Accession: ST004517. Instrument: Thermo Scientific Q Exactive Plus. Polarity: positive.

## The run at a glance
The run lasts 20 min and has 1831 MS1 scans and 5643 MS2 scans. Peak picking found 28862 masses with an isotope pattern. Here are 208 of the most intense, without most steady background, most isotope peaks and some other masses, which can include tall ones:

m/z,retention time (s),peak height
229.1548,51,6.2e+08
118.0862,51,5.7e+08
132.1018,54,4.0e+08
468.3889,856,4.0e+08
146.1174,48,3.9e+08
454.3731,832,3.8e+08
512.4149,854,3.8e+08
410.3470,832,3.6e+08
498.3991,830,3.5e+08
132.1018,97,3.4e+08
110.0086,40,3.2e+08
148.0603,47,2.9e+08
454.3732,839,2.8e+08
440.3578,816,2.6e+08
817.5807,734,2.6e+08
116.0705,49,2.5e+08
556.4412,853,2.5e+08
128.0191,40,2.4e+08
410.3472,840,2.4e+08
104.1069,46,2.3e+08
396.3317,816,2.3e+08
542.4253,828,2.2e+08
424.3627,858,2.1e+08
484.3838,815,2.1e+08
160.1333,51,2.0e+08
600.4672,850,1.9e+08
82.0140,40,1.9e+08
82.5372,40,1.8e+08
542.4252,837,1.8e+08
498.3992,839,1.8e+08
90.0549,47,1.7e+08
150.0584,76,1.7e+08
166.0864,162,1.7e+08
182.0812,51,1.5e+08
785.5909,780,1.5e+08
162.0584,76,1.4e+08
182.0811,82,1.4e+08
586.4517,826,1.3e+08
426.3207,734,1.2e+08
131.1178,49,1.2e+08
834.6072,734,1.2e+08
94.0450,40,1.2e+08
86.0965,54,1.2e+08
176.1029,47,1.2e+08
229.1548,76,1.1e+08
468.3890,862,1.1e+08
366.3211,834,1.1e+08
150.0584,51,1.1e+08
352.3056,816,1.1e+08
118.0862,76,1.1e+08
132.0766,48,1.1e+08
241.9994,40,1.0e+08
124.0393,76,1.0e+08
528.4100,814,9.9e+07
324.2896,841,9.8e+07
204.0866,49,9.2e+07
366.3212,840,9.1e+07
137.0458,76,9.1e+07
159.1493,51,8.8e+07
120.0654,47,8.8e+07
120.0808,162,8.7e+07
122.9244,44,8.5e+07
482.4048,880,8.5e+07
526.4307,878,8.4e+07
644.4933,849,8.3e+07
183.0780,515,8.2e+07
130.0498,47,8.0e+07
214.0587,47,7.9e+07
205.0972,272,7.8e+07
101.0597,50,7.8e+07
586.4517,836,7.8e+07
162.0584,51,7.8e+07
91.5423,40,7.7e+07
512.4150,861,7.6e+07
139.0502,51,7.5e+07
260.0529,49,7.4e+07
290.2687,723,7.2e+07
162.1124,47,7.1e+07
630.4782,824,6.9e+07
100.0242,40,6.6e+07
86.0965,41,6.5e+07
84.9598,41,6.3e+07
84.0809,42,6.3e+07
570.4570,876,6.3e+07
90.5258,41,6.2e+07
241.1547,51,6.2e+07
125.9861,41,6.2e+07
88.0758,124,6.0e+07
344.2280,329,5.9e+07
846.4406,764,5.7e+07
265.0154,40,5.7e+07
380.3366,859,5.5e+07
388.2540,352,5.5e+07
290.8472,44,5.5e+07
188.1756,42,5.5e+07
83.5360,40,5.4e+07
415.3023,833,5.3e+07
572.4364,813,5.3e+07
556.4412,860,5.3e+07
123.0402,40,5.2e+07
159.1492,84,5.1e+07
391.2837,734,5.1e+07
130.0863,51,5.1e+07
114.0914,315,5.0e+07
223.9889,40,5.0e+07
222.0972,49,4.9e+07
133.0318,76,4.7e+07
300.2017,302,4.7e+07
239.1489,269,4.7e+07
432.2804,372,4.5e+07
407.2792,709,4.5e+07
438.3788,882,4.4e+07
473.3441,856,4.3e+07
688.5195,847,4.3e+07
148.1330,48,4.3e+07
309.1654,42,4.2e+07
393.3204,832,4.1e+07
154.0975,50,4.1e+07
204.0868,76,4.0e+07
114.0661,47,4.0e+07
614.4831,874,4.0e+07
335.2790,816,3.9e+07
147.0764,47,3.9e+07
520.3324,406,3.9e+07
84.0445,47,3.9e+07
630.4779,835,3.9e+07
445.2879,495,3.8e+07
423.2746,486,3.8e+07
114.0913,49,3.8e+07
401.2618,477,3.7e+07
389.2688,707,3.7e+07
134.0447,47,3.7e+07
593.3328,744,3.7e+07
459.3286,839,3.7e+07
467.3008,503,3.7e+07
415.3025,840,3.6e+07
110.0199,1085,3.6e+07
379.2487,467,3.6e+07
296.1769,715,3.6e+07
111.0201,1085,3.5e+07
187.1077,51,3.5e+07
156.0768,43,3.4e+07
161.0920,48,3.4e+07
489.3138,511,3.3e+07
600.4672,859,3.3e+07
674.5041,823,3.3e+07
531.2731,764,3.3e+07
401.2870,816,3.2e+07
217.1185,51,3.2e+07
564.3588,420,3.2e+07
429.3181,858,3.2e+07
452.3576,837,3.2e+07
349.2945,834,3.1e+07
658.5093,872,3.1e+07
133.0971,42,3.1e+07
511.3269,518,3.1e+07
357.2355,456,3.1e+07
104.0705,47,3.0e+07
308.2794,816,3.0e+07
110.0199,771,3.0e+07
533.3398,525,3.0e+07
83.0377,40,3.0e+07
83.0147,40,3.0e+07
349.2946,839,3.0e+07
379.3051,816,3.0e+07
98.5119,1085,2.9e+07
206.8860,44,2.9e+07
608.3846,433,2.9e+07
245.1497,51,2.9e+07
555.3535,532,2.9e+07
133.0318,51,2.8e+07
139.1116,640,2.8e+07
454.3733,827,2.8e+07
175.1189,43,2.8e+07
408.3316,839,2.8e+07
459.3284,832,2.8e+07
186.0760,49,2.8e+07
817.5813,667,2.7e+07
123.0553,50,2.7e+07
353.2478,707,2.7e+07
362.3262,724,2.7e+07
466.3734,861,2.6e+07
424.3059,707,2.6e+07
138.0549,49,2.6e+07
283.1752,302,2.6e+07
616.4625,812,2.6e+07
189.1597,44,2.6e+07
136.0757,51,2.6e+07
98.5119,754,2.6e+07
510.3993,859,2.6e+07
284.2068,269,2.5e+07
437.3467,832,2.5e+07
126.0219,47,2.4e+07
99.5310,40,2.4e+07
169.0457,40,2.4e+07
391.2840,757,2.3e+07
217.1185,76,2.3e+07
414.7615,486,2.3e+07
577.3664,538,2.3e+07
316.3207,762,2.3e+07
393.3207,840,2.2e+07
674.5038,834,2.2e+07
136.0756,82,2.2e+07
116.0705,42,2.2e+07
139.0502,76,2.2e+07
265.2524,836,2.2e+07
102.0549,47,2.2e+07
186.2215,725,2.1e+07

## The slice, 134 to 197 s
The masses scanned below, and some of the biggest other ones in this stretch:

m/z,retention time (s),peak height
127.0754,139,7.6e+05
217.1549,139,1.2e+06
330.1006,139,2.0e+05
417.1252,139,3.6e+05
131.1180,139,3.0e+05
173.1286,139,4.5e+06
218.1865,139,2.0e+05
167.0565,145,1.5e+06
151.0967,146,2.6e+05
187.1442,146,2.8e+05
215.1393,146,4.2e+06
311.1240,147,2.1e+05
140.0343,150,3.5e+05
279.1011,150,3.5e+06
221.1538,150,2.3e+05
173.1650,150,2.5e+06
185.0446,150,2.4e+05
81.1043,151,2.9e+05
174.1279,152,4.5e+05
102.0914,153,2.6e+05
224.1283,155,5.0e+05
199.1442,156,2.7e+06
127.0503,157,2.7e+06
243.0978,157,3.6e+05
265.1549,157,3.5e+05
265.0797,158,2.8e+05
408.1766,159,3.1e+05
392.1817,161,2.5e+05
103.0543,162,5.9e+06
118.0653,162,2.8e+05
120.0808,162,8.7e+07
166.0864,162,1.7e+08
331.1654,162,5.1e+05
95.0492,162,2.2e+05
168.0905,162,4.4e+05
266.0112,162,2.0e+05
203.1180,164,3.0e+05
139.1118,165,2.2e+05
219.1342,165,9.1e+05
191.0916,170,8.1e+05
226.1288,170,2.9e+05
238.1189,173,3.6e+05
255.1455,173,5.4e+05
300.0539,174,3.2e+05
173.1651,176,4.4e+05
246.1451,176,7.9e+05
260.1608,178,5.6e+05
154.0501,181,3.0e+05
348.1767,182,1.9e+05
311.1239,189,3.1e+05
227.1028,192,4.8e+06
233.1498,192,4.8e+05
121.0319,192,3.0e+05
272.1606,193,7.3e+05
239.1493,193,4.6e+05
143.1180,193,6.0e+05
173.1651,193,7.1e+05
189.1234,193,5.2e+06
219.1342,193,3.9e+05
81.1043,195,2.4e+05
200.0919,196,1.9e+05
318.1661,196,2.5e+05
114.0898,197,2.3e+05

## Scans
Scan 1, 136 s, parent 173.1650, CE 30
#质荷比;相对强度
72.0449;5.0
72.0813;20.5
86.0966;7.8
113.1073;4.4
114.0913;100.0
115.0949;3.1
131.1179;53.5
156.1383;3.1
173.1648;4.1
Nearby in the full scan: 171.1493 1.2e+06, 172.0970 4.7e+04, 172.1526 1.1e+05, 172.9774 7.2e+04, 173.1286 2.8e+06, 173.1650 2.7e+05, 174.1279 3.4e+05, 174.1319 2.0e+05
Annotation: Ion C9H21N2O+, likely [M+H]+ of C9H20N2O; structure open. Estimated probability 0.94. Class: Carboximidic acids and derivatives.
Chance of each structure for C9H20N2O [M+H]+:
  N-(5-aminopentyl)butanamide, CCCC(=O)NCCCCCN (in silico), p=10%
  N-(5-aminopentyl)-2-methylpropanamide, CC(C)C(=O)NCCCCCN, p=9%
  none of these, p=81%
Fragment ions:
  72.0449 C3H6NO+
  72.0813 C4H10N+
  86.0966 C5H12N+ (loss of C4H9NO)
  113.1073 C6H13N2+ (loss of C3H8O)
  114.0913 C6H12NO+ (loss of C3H9N)
  131.1179 C6H15N2O+ (loss of C3H6)
  173.1648 precursor

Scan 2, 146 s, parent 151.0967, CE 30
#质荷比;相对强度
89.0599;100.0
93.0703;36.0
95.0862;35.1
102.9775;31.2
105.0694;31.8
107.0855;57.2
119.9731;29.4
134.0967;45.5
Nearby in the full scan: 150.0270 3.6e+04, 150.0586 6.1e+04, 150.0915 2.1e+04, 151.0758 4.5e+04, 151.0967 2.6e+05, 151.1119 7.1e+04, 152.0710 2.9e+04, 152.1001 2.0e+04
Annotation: Ion C6H15O4+, likely [M+H]+ of C6H14O4; structure open. Much of the strong signal is not assigned to this ion.

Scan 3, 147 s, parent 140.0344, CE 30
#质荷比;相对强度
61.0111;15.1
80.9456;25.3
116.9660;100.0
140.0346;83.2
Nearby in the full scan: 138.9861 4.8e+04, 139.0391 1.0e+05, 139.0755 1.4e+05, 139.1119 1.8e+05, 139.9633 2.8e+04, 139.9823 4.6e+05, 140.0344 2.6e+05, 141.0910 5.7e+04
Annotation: Best ion formula, uncertain: C6H6NO3+. May be an in-source fragment. The spectrum may be mixed.

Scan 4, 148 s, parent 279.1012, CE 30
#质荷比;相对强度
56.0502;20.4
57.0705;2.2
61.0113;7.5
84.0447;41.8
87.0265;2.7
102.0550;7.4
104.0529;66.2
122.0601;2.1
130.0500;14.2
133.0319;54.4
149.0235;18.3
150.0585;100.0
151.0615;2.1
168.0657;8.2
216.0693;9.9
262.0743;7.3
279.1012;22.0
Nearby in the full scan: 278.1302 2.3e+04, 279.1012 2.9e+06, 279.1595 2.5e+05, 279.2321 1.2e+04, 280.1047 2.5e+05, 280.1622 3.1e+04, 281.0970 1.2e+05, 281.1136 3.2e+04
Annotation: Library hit: gamma-Glutamylmethionine; C10H18N2O5S; [M+H]+; CSCCC(N=C(O)CCC(N)C(=O)O)C(=O)O. Class: Organic acids and derivatives / Carboxylic acids and derivatives.
Fragment ions:
  56.0502 C3H6N+
  61.0113 C2H5S+
  84.0447 C4H6NO+
  87.0265 C4H7S+
  102.0550 C4H8NO2+ (piece *CCC(N)C(=O)O)
  104.0529 C4H10NS+
  122.0601 C7H8NO+
  130.0500 C5H8NO3+
  133.0319 C5H9O2S+ (piece *C(CCSC)C(=O)O)
  150.0585 C5H12NO2S+
  168.0657 C8H10NO3+
  216.0693 C9H14NO3S+ (loss of CH5NO2)
  262.0743 C10H16NO5S+ (loss of NH3)
  279.1012 precursor

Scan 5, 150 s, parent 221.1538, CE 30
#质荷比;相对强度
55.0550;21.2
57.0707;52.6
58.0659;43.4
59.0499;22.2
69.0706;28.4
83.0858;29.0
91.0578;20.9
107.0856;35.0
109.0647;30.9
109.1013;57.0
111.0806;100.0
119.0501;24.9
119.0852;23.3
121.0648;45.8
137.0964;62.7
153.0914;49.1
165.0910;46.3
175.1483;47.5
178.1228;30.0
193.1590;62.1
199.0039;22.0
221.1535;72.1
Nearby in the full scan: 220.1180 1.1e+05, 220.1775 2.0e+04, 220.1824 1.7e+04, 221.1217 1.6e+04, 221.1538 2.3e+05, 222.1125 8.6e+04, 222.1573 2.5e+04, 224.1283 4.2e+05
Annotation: Composition C14H21O2+; not identified further. Estimated probability 1.00.
Fragment ions:
  55.0550 C4H7+
  57.0707 C4H9+
  59.0499 C3H7O+
  69.0706 C5H9+
  83.0858 C6H11+
  107.0856 C8H11+
  109.0647 C7H9O+
  109.1013 C8H13+
  111.0806 C7H11O+
  119.0501 C8H7O+
  119.0852 C9H11+
  121.0648 C8H9O+
  137.0964 C9H13O+ (loss of C5H8O)
  153.0914 C9H13O2+ (loss of C5H8)
  165.0910 C10H13O2+ (loss of C4H8)
  175.1483 C13H19+ (loss of CH2O2)
  193.1590 C13H21O+ (loss of CO)
  221.1535 precursor

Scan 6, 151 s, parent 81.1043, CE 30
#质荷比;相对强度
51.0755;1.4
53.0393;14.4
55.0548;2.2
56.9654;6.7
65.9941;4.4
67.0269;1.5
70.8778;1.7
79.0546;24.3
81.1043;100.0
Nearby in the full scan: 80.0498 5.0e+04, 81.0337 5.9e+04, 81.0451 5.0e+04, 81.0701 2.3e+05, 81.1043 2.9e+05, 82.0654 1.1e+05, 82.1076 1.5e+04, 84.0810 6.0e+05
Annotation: No annotation. The spectrum may be mixed.

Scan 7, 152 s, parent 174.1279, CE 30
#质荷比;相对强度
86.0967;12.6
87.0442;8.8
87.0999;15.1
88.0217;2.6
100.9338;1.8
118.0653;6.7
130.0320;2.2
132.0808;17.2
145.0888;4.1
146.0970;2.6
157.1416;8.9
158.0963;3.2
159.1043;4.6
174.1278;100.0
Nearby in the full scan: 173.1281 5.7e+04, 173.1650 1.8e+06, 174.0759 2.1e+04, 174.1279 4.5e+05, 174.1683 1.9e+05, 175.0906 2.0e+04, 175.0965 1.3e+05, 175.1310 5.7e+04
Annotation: Composition C12H16N+; not identified further. Estimated probability 1.00.
Chance of each structure for C12H15N [M+H]+:
  2,2,4-Trimethyl-1,2-dihydroquinoline, CC1=CC(C)(C)Nc2ccccc21, p=11%
  3-(2-methylpropyl)-1H-indole, CC(C)Cc1c[nH]c2ccccc12, p=6%
  3-butyl-1H-indole, CCCCc1c[nH]c2ccccc12, p=5%
  none of these, p=78%
Fragment ions:
  86.0967 C5H12N+ (loss of C7H4)
  118.0653 C8H8N+ (loss of C4H8)
  132.0808 C9H10N+ (loss of C3H6)
  145.0888 C10H11N+•
  146.0970 C10H12N+ (loss of C2H4)
  158.0963 C11H12N+ (loss of CH4)
  159.1043 C11H13N+•
  174.1278 precursor

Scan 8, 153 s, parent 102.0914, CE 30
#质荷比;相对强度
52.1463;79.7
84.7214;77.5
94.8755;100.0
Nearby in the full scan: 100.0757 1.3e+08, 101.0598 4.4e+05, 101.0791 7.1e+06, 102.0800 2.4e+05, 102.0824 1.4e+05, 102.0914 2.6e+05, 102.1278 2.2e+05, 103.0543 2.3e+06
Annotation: Best ion formula, uncertain: C5H12NO+. This ion alone may not settle the call. Much of the strong signal is not assigned to this ion. The spectrum may be mixed.

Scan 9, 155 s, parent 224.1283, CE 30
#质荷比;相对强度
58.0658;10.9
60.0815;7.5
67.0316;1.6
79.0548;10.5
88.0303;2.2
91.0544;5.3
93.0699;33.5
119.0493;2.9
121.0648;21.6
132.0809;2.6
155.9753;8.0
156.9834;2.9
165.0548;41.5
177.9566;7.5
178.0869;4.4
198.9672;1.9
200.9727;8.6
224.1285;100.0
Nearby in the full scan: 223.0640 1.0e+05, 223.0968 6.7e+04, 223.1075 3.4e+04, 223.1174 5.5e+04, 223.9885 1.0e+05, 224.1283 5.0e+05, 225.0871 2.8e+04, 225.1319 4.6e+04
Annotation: Composition C12H18NO3+; not identified further. Estimated probability 1.00.
Fragment ions:
  58.0658 C3H8N+
  60.0815 C3H10N+
  79.0548 C6H7+
  91.0544 C7H7+
  93.0699 C7H9+
  119.0493 C8H7O+
  121.0648 C8H9O+
  132.0809 C9H10N+ (loss of C3H8O3)
  165.0548 C9H9O3+ (loss of C3H9N)
  178.0869 C10H12NO2+ (loss of C2H6O)
  224.1285 precursor

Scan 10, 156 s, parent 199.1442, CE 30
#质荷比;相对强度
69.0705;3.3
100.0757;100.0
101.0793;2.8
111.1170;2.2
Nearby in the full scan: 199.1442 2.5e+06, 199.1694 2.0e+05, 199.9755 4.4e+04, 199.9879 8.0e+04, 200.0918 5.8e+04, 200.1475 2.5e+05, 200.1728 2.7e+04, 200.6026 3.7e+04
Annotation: Composition C10H19N2O2+; not identified further. Estimated probability 0.99.
Fragment ions:
  100.0757 C5H10NO+ (loss of C5H9NO)

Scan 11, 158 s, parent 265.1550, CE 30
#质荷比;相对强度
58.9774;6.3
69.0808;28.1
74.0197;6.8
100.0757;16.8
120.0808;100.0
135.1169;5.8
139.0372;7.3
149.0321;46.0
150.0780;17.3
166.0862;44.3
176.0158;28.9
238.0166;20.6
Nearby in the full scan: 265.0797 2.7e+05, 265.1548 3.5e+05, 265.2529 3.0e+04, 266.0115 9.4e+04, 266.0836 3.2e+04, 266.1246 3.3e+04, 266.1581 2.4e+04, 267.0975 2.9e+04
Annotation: Ion C14H21N2O3+, likely [M+H]+ of C14H20N2O3; structure open. Estimated probability 0.95. Class: Carboxylic acids and derivatives.
Chance of each structure for C14H20N2O3 [M+H]+:
  2-(4-aminopentanoylamino)-3-phenylpropanoic acid, CC(N)CCC(=O)NC(Cc1ccccc1)C(=O)O, p=14%
  2-(5-aminopentanoylamino)-3-phenylpropanoic acid, NCCCCC(=O)NC(Cc1ccccc1)C(=O)O, p=14%
  2-[(4-amino-2-methylbutanoyl)amino]-3-phenylpropanoic acid, CC(CCN)C(=O)NC(Cc1ccccc1)C(=O)O, p=4%
  none of these, p=68%
Fragment ions:
  100.0757 C5H10NO+
  120.0808 C8H10N+
  135.1169 C10H15+
  150.0780 C8H10N2O+•
  166.0862 C9H12NO2+ (loss of C5H9NO)

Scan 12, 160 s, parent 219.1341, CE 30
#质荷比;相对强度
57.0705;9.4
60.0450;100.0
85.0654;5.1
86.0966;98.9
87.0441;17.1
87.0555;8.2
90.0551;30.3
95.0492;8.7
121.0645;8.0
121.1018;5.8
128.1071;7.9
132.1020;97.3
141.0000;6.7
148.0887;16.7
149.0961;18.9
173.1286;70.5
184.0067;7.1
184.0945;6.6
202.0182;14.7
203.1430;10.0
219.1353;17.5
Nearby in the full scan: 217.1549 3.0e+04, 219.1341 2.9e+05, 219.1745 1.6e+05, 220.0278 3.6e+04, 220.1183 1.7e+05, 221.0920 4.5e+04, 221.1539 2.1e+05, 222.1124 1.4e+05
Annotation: Formula C9H18N2O4, ion [M+H]+. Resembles Serylleucine (CC(C)CC(NC(=O)C(N)CO)C(=O)O) but not peak for peak; possibly an isomer. Compound class: Carboxylic acids and derivatives.
Fragment ions:
  60.0450 C2H6NO+
  86.0966 C5H12N+
  87.0555 C3H7N2O+
  90.0551 C3H8NO2+
  128.1071 C7H14NO+ (loss of C2H5NO3)
  132.1020 C6H14NO2+ (loss of C3H5NO2)
  173.1286 C8H17N2O2+ (loss of CH2O2)
  219.1353 precursor

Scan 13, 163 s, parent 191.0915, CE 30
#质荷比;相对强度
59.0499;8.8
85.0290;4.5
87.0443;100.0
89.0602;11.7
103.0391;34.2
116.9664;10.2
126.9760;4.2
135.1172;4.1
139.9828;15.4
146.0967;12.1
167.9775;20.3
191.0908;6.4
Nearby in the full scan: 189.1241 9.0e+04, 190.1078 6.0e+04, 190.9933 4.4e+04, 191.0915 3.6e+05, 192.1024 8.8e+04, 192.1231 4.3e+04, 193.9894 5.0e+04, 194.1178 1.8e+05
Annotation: Composition C8H15O5+; not identified further. Estimated probability 0.98.
Fragment ions:
  59.0499 C3H7O+
  85.0290 C4H5O2+
  87.0443 C4H7O2+
  89.0602 C4H9O2+
  103.0391 C4H7O3+ (loss of C4H8O2)
  191.0908 precursor

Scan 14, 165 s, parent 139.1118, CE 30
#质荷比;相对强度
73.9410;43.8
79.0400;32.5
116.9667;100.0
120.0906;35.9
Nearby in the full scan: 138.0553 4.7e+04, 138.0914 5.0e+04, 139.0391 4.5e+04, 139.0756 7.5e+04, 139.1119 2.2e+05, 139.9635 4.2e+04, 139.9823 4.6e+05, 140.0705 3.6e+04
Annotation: Best ion formula, uncertain: C9H15O+. Much of the strong signal is not assigned to this ion.

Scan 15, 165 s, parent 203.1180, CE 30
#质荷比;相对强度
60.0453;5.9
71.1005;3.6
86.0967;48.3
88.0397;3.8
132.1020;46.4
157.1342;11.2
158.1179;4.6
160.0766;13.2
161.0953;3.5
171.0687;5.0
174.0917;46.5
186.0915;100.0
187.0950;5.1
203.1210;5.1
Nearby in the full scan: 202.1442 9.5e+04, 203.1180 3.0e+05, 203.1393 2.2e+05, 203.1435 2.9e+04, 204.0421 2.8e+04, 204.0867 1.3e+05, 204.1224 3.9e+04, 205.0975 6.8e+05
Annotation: Composition C12H15N2O+; not identified further. A better scan would help confirm this. Estimated probability 0.97.
Chance of each structure for C12H14N2O [M+H]+:
  Tetrahydroharmol, CC1NCCc2c1[nH]c1cc(O)ccc21, p=20%
  Pinoline, COc1ccc2[nH]c3c(c2c1)CCNC3, p=6%
  1-methyl-2,3,4,9-tetrahydro-1H-pyrido[3,4-b]indol-6-ol, CC1NCCc2c1[nH]c1ccc(O)cc21, p=5%
  none of these, p=69%
Fragment ions:
  60.0453 C2H6NO+
  160.0766 C10H10NO+ (loss of C2H5N)
  174.0917 C11H12NO+ (loss of CH3N)
  186.0915 C12H12NO+ (loss of NH3)

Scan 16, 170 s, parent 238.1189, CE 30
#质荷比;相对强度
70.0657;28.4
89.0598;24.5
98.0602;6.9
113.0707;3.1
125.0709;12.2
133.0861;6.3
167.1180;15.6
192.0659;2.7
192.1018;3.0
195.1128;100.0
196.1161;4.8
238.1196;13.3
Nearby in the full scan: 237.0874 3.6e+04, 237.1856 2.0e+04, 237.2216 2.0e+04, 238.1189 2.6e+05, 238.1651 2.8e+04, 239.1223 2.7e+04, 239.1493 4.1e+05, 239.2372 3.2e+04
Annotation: Composition C11H16N3O3+; not identified further. Estimated probability 0.91.
Fragment ions:
  70.0657 C4H8N+
  98.0602 C5H8NO+
  125.0709 C6H9N2O+
  167.1180 C9H15N2O+ (loss of C2HNO2)
  195.1128 C10H15N2O2+ (loss of HNCO)
  238.1196 precursor

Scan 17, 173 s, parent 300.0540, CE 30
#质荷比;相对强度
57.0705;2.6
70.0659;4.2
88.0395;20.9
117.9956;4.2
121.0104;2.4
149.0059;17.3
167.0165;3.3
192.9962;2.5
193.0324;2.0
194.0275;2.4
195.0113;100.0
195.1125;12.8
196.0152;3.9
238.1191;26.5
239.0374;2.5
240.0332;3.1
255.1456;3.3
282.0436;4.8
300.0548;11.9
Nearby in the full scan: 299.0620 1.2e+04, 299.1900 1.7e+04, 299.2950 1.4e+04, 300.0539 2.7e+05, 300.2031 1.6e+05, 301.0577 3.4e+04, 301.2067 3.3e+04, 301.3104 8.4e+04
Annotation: Best ion formula, uncertain: C12H14NO6S+. Estimated probability 0.55.
Chance of each structure for C12H13NO6S [M+H]+:
  O=C(C=CS(=O)(=O)c1ccccc1)NC(CO)C(=O)O, p=13%
  O=C(C=CS(=O)(=O)c1ccccc1)NCC(O)C(=O)O, p=4%
  NC(CSc1c(C=CC(=O)O)ccc(O)c1O)C(=O)O, p=3%
  none of these, p=80%
Fragment ions:
  70.0659 C4H8N+
  88.0395 C3H6NO2+
  117.9956 C3H4NO2S+
  149.0059 C8H5OS+
  195.0113 C9H7O3S+
  282.0436 C12H12NO5S+ (loss of H2O)
  300.0548 precursor

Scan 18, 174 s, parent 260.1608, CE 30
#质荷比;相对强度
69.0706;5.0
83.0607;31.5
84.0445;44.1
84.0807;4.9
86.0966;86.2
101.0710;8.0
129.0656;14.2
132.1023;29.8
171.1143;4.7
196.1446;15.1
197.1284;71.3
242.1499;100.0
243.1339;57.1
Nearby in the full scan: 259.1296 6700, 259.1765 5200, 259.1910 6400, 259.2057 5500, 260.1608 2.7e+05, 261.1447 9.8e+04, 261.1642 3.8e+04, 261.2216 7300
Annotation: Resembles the [M+H]+ spectrum of gamma-Glutamylleucine (CC(C)CC(NC(=O)CCC(N)C(=O)O)C(=O)O, m/z 261.1445); the precursor differs by +HN -O. Ion C11H22N3O4+, neutral C11H21N3O4. The scaffold is a hypothesis.
Fragment ions:
  83.0607 C4H7N2+
  84.0445 C4H6NO+
  86.0966 C5H12N+
  101.0710 C4H9N2O+
  129.0656 C5H9N2O2+
  132.1023 C6H14NO2+
  197.1284 C10H17N2O2+ (loss of CH5NO2)
  242.1499 C11H20N3O3+ (loss of H2O)
  243.1339 C11H19N2O4+ (loss of NH3)

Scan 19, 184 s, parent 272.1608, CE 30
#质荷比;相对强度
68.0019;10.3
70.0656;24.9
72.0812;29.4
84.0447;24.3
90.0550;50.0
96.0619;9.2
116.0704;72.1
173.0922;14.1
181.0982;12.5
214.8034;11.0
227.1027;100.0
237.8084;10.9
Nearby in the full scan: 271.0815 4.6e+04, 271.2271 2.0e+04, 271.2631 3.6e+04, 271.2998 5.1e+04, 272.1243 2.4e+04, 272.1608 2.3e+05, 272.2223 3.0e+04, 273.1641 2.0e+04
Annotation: Ion C12H22N3O4+, likely [M+H]+ of C12H21N3O4; structure open. A better scan would help confirm this. Estimated probability 0.92.
Fragment ions:
  70.0656 C4H8N+
  72.0812 C4H10N+
  84.0447 C4H6NO+
  90.0550 C3H8NO2+
  116.0704 C5H10NO2+
  173.0922 C7H13N2O3+ (loss of C5H9NO)
  227.1027 C10H15N2O4+ (loss of C2H7N)

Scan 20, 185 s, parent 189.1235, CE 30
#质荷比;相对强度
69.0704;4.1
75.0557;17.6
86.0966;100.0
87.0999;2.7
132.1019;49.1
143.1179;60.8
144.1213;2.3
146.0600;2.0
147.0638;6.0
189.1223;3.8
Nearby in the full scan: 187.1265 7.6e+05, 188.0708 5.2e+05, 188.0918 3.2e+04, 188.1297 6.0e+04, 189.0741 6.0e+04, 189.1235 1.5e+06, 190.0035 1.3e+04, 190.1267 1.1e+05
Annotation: Ion C8H17N2O3+, likely [M+H]+ of C8H16N2O3; structure open. Estimated probability 0.97. Class: Carboxylic acids and derivatives.
Chance of each structure for C8H16N2O3 [M+H]+:
  Gly-Ile, CCC(C)C(NC(=O)CN)C(=O)O, p=15%
  Gly-Leu, CC(C)CC(NC(=O)CN)C(=O)O, p=12%
  none of these, p=73%
Fragment ions:
  69.0704 C5H9+
  75.0557 C2H7N2O+
  86.0966 C5H12N+
  132.1019 C6H14NO2+ (loss of C2H3NO)
  143.1179 C7H15N2O+ (loss of CH2O2)
  189.1223 precursor

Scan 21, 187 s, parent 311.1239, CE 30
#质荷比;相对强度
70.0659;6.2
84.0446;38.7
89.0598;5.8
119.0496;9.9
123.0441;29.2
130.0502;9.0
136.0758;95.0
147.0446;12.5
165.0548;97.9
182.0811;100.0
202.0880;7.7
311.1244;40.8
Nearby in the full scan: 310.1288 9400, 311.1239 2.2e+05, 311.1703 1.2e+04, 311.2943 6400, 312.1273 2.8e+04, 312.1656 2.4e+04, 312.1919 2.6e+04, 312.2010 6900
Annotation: Neutral formula C14H18N2O6 ([M+H]+); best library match Glutamyltyrosine, SMILES NC(CCC(O)=NC(Cc1ccc(O)cc1)C(=O)O)C(=O)O. Stereochemistry is not determined. Compound class: Organic acids and derivatives / Carboxylic acids and derivatives.
Fragment ions:
  84.0446 C4H6NO+
  119.0496 C8H7O+
  123.0441 C7H7O2+
  130.0502 C5H8NO3+
  136.0758 C8H10NO+ tyrosine immonium
  147.0446 C9H7O2+
  165.0548 C9H9O3+ (piece *C(Cc1ccc(O)cc1)C(=O)O)
  182.0811 C9H12NO3+
  311.1244 precursor

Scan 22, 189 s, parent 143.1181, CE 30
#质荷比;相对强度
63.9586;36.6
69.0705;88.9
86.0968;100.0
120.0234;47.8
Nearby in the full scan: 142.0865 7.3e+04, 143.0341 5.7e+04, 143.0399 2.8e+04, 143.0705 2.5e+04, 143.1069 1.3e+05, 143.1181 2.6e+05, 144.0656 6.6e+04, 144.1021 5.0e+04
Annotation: Appears at about the same time as scan 20, whose fragments include this mass, so it may be a piece broken off in the ion source. Without that clue: Composition C7H15N2O+; not identified further. Estimated probability 0.99.
Fragment ions:
  69.0705 C5H9+ (loss of C2H6N2O)
  86.0968 C5H12N+ (loss of C2H3NO)

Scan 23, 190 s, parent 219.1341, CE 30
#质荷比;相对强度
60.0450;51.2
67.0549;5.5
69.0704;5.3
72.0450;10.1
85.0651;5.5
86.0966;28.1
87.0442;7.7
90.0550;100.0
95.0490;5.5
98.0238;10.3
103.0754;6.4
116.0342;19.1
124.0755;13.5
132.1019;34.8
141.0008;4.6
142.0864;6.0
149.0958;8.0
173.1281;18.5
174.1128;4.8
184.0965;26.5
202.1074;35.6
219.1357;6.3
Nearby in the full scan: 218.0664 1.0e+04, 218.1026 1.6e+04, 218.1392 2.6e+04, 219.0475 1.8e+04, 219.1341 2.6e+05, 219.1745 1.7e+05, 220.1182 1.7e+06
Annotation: Ion C9H19N2O4+, likely [M+H]+ of C9H18N2O4; structure open. Estimated probability 0.95. Class: Carboxylic acids and derivatives.
Chance of each structure for C9H18N2O4 [M+H]+:
  Pantothenamide, CC(C)(CO)C(O)C(=O)NCCC(N)=O, p=47%
  CC(C)(CN)C(O)C(=O)NCCC(=O)O, p=4%
  none of these, p=49%
Fragment ions:
  60.0450 C2H6NO+
  67.0549 C5H7+
  69.0704 C5H9+
  72.0450 C3H6NO+
  85.0651 C5H9O+
  86.0966 C5H12N+
  87.0442 C4H7O2+
  90.0550 C3H8NO2+
  95.0490 C6H7O+
  98.0238 C4H4NO2+
  103.0754 C5H11O2+
  116.0342 C4H6NO3+
  124.0755 C7H10NO+
  132.1019 C6H14NO2+ (loss of C3H5NO2)
  142.0864 C7H12NO2+ (loss of C2H7NO2)
  173.1281 C8H17N2O2+ (loss of CH2O2)
  174.1128 C8H16NO3+ (loss of CH3NO)
  184.0965 C9H14NO3+ (loss of H2O + NH3)
  202.1074 C9H16NO4+ (loss of NH3)
  219.1357 precursor

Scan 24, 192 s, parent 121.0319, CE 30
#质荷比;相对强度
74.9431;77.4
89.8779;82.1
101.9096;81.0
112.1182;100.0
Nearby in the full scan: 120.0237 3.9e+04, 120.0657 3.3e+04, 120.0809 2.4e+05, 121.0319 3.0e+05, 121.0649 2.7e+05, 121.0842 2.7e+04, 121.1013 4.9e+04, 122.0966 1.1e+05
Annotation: Best ion formula, uncertain: C4H9O2S+. Much of the strong signal is not assigned to this ion. The spectrum may be mixed.

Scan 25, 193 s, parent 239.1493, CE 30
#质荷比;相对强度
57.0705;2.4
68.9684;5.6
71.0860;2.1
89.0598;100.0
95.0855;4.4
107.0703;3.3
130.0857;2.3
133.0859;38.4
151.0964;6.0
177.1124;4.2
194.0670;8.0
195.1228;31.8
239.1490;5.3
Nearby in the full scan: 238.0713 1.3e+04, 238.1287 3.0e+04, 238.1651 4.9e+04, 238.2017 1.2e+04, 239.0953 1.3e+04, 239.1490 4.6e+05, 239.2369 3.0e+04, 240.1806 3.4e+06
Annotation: Composition C10H23O6+; not identified further. Estimated probability 1.00. Class: Organooxygen compounds.
Fragment ions:
  89.0598 C4H9O2+
  95.0855 C7H11+
  151.0964 C6H15O4+ (loss of C4H8O2)
  177.1124 C8H17O4+ (loss of C2H6O2)
  195.1228 C8H19O5+ (loss of C2H4O)
  239.1490 precursor

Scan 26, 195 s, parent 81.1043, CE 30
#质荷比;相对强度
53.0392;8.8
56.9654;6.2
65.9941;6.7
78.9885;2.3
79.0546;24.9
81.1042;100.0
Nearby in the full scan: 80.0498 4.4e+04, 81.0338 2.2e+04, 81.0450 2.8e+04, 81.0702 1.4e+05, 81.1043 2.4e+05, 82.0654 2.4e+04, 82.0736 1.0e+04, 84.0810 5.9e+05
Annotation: No annotation.

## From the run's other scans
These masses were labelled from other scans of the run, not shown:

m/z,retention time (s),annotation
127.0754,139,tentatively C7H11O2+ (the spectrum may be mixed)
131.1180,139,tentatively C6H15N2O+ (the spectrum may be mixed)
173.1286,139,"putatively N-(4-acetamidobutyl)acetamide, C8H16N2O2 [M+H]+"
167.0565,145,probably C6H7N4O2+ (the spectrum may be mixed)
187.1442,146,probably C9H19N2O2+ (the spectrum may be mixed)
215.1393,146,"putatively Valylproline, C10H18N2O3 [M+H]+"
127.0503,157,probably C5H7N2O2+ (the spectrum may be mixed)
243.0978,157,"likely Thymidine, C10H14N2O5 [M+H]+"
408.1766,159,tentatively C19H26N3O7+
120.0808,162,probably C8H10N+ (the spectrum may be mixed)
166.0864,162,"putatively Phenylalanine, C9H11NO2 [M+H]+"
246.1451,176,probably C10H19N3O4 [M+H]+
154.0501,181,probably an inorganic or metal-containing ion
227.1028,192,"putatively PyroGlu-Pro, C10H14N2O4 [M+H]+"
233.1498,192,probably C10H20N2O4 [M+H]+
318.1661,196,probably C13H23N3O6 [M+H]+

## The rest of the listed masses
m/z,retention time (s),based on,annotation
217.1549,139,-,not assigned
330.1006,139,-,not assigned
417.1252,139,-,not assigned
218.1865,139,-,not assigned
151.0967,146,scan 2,probably C6H14O4 [M+H]+ (the spectrum may be mixed)
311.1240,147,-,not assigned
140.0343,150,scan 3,tentatively C6H6NO3+ (the spectrum may be mixed)
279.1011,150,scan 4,"putatively gamma-Glutamylmethionine, C10H18N2O5S [M+H]+"
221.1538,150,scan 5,C14H21O2+
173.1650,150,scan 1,probably C9H20N2O [M+H]+
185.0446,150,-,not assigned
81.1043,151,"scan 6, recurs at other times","not assigned (perhaps background, or a peak's tail)"
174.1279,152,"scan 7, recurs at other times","C12H16N+ (perhaps background, or a peak's tail)"
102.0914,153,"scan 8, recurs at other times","tentatively C5H12NO+ (the spectrum may be mixed) (perhaps background, or a peak's tail)"
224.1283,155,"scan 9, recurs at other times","C12H18NO3+ (perhaps background, or a peak's tail)"
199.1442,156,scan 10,C10H19N2O2+
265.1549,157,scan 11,probably C14H20N2O3 [M+H]+
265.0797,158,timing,probably [M+Na]+ of the molecule that gives 243.0978 (likely Thymidine)
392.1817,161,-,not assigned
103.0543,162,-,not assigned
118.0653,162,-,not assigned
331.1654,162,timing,probably [2M+H]+ of the molecule that gives 166.0864 (putatively Phenylalanine)
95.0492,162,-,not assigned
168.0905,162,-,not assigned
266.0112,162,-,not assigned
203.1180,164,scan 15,probably C12H15N2O+
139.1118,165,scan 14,tentatively C9H15O+ (the spectrum may be mixed)
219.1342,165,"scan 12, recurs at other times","tentatively Serylleucine or an isomer, C9H18N2O4 [M+H]+ (perhaps background, or a peak's tail)"
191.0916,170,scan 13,C8H15O5+
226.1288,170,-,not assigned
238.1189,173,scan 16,C11H16N3O3+
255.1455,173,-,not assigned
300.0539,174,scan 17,tentatively C12H14NO6S+
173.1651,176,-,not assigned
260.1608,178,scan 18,probably C11H21N3O4 [M+H]+
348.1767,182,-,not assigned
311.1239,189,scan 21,"putatively Glutamyltyrosine, C14H18N2O6 [M+H]+"
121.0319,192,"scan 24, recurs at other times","tentatively C4H9O2S+ (the spectrum may be mixed) (perhaps background, or a peak's tail)"
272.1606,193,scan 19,probably C12H21N3O4 [M+H]+
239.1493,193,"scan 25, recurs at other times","C10H23O6+ (perhaps background, or a peak's tail)"
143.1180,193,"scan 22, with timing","C7H15N2O+, probably an in-source fragment of the molecule that gives 189.1234 (C8H16N2O3)"
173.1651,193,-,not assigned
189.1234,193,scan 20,probably C8H16N2O3 [M+H]+
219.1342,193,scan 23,probably C9H18N2O4 [M+H]+
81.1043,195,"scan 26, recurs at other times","not assigned (perhaps background, or a peak's tail)"
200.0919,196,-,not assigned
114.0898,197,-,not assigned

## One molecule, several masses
- At 157 s, 2 masses probably come from one molecule, likely Thymidine (C10H14N2O5): 243.0978 [M+H]+ and 265.0797 [M+Na]+.
- At 162 s, 2 masses probably come from one molecule, putatively Phenylalanine (C9H11NO2): 166.0864 [M+H]+ and 331.1654 [2M+H]+.
- At 193 s, 2 masses probably come from one molecule, C8H16N2O3: 189.1234 [M+H]+ and 143.1180 fragment.